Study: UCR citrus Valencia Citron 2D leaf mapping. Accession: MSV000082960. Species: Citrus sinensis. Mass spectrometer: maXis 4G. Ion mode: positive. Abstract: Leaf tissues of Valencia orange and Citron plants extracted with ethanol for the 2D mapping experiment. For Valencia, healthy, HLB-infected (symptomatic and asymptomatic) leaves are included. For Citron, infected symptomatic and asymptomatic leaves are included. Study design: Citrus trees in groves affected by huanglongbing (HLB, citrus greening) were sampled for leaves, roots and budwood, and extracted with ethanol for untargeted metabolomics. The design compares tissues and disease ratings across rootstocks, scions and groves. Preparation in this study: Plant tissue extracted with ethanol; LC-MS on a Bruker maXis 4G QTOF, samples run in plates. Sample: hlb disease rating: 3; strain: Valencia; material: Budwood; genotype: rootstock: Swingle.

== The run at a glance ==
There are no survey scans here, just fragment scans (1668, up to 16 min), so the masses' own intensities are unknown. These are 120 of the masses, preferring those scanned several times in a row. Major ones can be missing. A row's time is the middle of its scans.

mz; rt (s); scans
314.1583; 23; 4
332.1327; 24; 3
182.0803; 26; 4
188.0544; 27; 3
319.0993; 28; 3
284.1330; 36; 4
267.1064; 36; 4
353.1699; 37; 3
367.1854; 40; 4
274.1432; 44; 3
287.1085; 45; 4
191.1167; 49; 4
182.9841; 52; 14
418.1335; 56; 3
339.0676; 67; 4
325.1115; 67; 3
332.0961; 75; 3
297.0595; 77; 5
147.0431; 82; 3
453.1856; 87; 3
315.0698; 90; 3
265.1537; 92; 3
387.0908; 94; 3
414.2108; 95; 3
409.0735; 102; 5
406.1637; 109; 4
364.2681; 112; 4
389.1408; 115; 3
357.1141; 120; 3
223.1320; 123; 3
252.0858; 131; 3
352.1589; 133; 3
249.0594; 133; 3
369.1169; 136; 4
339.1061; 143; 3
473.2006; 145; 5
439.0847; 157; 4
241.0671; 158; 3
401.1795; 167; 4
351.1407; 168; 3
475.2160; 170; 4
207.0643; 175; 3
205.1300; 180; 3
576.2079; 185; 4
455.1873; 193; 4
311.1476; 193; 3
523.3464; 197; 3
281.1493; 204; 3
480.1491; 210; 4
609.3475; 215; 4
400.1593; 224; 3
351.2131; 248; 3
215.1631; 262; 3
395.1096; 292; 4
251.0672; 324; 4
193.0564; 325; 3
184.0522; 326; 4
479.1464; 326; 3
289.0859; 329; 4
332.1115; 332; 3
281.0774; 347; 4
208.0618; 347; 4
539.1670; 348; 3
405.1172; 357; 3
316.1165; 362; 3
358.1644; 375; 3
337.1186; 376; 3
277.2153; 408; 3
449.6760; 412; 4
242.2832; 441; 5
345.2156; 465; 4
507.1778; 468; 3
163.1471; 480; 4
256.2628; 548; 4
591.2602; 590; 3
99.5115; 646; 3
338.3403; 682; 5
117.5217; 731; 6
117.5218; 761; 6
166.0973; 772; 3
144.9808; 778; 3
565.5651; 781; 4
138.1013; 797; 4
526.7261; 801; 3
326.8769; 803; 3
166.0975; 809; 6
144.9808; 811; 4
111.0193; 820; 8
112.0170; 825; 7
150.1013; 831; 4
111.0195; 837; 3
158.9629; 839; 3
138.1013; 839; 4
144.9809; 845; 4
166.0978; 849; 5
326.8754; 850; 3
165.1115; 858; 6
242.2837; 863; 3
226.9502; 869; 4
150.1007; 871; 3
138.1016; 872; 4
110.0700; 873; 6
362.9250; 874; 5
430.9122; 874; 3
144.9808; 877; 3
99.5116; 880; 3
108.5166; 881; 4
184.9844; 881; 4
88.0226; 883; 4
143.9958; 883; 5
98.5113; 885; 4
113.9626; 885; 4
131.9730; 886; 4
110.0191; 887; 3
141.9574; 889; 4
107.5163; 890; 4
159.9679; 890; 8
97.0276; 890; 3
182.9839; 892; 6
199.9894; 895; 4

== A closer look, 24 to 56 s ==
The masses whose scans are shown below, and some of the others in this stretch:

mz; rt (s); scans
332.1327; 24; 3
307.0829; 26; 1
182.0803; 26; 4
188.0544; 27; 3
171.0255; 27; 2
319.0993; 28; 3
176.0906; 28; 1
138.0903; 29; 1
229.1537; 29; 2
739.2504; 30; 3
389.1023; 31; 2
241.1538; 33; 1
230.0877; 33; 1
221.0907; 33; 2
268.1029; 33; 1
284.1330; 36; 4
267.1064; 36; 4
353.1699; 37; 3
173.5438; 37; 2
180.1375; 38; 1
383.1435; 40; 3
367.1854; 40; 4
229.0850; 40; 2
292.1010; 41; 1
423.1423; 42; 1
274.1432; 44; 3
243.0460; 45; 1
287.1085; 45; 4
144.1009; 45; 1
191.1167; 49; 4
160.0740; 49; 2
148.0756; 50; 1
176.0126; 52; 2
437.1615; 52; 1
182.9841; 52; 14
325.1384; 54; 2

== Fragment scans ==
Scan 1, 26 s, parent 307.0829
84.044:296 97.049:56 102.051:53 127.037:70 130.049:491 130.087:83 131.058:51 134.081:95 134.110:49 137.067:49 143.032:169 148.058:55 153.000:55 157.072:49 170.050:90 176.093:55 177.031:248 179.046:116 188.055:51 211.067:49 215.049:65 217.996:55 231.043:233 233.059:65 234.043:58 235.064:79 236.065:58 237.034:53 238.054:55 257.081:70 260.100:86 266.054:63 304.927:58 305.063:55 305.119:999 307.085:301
Small ions: 130.087 C6H12NO2+.

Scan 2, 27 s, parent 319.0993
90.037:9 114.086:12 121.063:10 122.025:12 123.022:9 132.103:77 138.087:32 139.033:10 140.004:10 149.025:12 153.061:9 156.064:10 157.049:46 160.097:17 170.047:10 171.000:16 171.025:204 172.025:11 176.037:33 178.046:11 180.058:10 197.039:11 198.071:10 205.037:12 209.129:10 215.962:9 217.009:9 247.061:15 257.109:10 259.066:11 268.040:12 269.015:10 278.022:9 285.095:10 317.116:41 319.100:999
Composition C11H20NaO9+; not identified further. This ion alone may not settle the call. (p = 0.91)

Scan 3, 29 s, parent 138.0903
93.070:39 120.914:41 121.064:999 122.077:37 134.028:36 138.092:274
Composition C8H12NO+; not identified further. (p = 1.00)

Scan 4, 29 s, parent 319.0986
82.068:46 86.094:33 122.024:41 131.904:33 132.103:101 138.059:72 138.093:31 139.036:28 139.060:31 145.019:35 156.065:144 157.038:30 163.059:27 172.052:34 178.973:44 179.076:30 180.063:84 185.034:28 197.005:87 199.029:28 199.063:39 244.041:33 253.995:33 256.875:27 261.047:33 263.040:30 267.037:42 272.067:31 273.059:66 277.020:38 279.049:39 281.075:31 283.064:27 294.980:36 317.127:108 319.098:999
Precursor loses C6H12O6 to 139.036. Ion formula probably C11H20NaO9+. This ion alone may not settle the call.

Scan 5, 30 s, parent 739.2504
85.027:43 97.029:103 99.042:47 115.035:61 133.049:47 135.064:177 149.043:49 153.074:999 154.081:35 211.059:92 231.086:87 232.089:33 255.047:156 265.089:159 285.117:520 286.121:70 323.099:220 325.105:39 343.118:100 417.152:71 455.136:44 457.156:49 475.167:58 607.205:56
Ion C27H47O23+, likely [M+H]+ of C27H46O23; structure open. (p = 0.92). Class: Organooxygen compounds.
Possible structures for C27H46O23 [M+H]+ (probability):
  0.09 COC1C(C(=O)O)OC(OC2C(OC3COC(OC(CO)C(O)C(O)CO)C(O)C3O)OCC(OC3OCC(O)C(O)C3O)C2O)C(O)C1O
  0.05 COC1C(C(=O)O)OC(OC2C(OC3COC(OC4COC(OC(CO)C(O)C(O)CO)C(O)C4O)C(O)C3O)OCC(O)C2O)C(O)C1O (in silico)
  0.86 not listed

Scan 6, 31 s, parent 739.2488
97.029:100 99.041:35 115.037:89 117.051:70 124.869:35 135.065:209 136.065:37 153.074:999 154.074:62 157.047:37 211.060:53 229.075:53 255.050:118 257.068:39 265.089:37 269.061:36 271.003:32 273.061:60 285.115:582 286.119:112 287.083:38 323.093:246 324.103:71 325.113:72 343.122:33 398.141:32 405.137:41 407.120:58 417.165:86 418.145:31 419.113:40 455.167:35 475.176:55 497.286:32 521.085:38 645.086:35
Ion C27H47O23+, likely [M+H]+ of C27H46O23; structure open. (p = 0.88). Class: Organooxygen compounds. This scan alone may not settle the call.
Possible structures for C27H46O23 [M+H]+ (probability):
  0.08 COC1C(C(=O)O)OC(OC2C(OC3COC(OC(CO)C(O)C(O)CO)C(O)C3O)OCC(OC3OCC(O)C(O)C3O)C2O)C(O)C1O
  0.05 COC1C(C(=O)O)OC(OC2C(OC3COC(OC4COC(OC(CO)C(O)C(O)CO)C(O)C4O)C(O)C3O)OCC(O)C2O)C(O)C1O (in silico)
  0.87 not listed

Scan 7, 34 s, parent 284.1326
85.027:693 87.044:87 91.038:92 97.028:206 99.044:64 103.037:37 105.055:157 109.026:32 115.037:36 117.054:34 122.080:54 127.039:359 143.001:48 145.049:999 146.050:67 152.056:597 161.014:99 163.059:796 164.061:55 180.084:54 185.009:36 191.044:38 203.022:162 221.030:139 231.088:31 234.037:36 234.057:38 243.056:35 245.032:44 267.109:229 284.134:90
Composition C10H22NO8+; not identified further. (p = 0.99)

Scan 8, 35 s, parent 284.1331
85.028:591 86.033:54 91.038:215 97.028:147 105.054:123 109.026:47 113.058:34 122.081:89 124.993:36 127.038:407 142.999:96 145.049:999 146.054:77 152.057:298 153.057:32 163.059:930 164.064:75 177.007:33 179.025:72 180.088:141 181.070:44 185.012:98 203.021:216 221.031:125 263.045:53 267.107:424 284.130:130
Ion C10H22NO8+, likely [M+NH4]+ of C10H18O8; structure open. (p = 0.99)

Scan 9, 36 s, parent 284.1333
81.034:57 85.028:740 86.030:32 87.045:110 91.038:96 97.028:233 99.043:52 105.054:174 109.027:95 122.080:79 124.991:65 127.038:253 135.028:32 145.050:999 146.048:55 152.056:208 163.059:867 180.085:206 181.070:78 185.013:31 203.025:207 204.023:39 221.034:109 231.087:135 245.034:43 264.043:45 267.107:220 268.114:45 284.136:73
Composition C10H22NO8+; not identified further. (p = 0.99)

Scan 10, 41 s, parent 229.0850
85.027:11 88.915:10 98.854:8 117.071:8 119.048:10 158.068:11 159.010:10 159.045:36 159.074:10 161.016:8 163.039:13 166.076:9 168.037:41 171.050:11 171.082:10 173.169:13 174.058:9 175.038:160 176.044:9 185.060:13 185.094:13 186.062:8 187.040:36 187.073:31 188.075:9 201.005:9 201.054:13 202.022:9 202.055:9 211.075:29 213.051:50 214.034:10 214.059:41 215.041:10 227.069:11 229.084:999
Composition C14H13O3+; not identified further. (p = 0.99).
Possible structures (probability):
  0.25 Marmesin, CC(C)(O)C1Cc2cc3ccc(=O)oc3cc2O1 as [M+H-H2O]+
  0.10 Seselin, CC1(C)C=Cc2c(ccc3ccc(=O)oc23)O1 as [M+H]+
  0.65 not listed

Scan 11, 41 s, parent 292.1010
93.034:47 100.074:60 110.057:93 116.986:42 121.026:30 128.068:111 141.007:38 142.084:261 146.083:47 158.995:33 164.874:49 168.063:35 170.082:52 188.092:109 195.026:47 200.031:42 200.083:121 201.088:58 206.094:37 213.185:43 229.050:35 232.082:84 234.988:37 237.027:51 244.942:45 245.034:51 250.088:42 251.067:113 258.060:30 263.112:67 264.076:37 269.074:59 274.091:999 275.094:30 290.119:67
Precursor loses H2O to 274.091. Ion C11H18NO8+, likely [M+H]+ of C11H17NO8; structure open. This scan alone may not settle the call. (p = 0.82).
Possible structures (probability):
  0.38 5-N-Acetyl-2-deoxy-2,3-didehydro-neuraminic acid, CC(=O)NC1C(O)C=C(C(=O)O)OC1C(O)C(O)CO as [M+H]+
  0.11 N-acetylneuraminate, CC(=O)NC1C(O)CC(O)(C(=O)O)OC1C(O)C(O)CO as [M+H-H2O]+
  0.06 N-acetyl-2,7-anhydro-alpha-neuraminic acid, CC(=O)NC1C(O)CC2(C(=O)O)OC(C(O)CO)C1O2 as [M+H]+
  0.45 not listed

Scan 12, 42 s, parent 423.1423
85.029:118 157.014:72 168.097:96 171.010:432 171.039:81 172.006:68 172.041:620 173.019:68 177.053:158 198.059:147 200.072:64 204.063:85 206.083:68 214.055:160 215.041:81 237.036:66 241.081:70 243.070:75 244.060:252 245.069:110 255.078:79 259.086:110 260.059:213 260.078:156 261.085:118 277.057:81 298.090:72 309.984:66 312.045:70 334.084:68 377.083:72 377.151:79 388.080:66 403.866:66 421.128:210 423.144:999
Small ions: 171.039 C6H7N2O4+, 85.029 C4H5O2+. Candidate ion formulas, none certain: C16H27N2O9S+ 0.21.

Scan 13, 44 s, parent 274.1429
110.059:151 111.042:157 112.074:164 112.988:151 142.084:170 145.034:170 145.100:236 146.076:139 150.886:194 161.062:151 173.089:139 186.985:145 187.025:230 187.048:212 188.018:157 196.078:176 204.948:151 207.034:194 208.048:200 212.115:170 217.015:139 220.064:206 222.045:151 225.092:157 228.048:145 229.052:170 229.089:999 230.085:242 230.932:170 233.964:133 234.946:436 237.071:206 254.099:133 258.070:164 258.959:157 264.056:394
Precursor loses C5H7NO3 to 145.100. Ion formula probably C16H20NO3+. This scan alone may not settle the call. Some main peaks are unassigned, so the spectrum may be mixed.

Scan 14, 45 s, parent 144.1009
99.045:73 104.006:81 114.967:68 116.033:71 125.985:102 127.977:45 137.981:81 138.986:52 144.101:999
Ion formula probably C7H14NO2+. This scan alone may not settle the call.

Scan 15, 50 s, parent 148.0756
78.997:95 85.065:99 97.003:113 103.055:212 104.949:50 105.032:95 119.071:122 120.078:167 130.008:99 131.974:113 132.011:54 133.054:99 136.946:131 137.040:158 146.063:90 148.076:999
Precursor loses CH3NO to 103.055. Ion formula probably C9H10NO+. May be an in-source fragment.

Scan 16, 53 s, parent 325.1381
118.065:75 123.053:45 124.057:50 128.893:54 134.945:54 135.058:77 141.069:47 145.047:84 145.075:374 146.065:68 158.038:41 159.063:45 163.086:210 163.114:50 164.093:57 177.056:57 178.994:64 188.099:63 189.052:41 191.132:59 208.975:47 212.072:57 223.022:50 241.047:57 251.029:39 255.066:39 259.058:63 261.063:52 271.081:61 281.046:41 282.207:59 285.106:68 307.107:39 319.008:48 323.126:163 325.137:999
Precursor loses C6H10O5 to 163.086, C6H12O6 to 145.075. Composition C15H21N2O6+; not identified further. This scan alone may not settle the call.

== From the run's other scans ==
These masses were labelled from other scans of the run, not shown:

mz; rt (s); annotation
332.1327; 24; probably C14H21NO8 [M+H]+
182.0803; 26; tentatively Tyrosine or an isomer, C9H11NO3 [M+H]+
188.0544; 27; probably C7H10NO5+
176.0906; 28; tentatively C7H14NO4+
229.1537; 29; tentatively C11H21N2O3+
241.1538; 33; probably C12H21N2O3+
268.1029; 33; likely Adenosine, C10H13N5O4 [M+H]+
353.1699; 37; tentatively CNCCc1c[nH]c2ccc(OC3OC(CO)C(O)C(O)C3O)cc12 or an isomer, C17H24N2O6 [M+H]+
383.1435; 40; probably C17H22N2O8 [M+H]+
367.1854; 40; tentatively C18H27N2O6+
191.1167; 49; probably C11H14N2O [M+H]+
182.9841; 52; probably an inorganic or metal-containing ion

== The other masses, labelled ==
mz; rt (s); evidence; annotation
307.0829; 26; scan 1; unassigned
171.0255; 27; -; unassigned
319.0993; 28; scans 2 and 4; probably C11H20NaO9+
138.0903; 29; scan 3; C8H12NO+
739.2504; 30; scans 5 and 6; probably C27H46O23 [M+H]+
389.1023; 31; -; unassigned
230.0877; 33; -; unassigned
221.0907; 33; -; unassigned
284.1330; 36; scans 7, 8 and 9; probably C10H18O8 [M+NH4]+
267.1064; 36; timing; probably [M+H]+ of the molecule that gives 284.1330 (C10H18O8)
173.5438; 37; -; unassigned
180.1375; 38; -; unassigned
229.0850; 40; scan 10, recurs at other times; C14H13O3+ (perhaps background, or a peak's tail)
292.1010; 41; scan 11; probably C11H17NO8 [M+H]+
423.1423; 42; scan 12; unassigned
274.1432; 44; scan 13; tentatively C16H20NO3+ (the spectrum may be mixed)
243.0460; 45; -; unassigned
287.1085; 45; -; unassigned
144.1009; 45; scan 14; tentatively C7H14NO2+
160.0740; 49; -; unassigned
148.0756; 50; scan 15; tentatively C9H10NO+
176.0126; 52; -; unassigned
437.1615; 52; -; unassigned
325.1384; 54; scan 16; probably C15H21N2O6+

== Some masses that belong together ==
- At 36 s, 2 masses probably come from one molecule, C10H18O8: 284.1330 [M+NH4]+ and 267.1064 [M+H]+.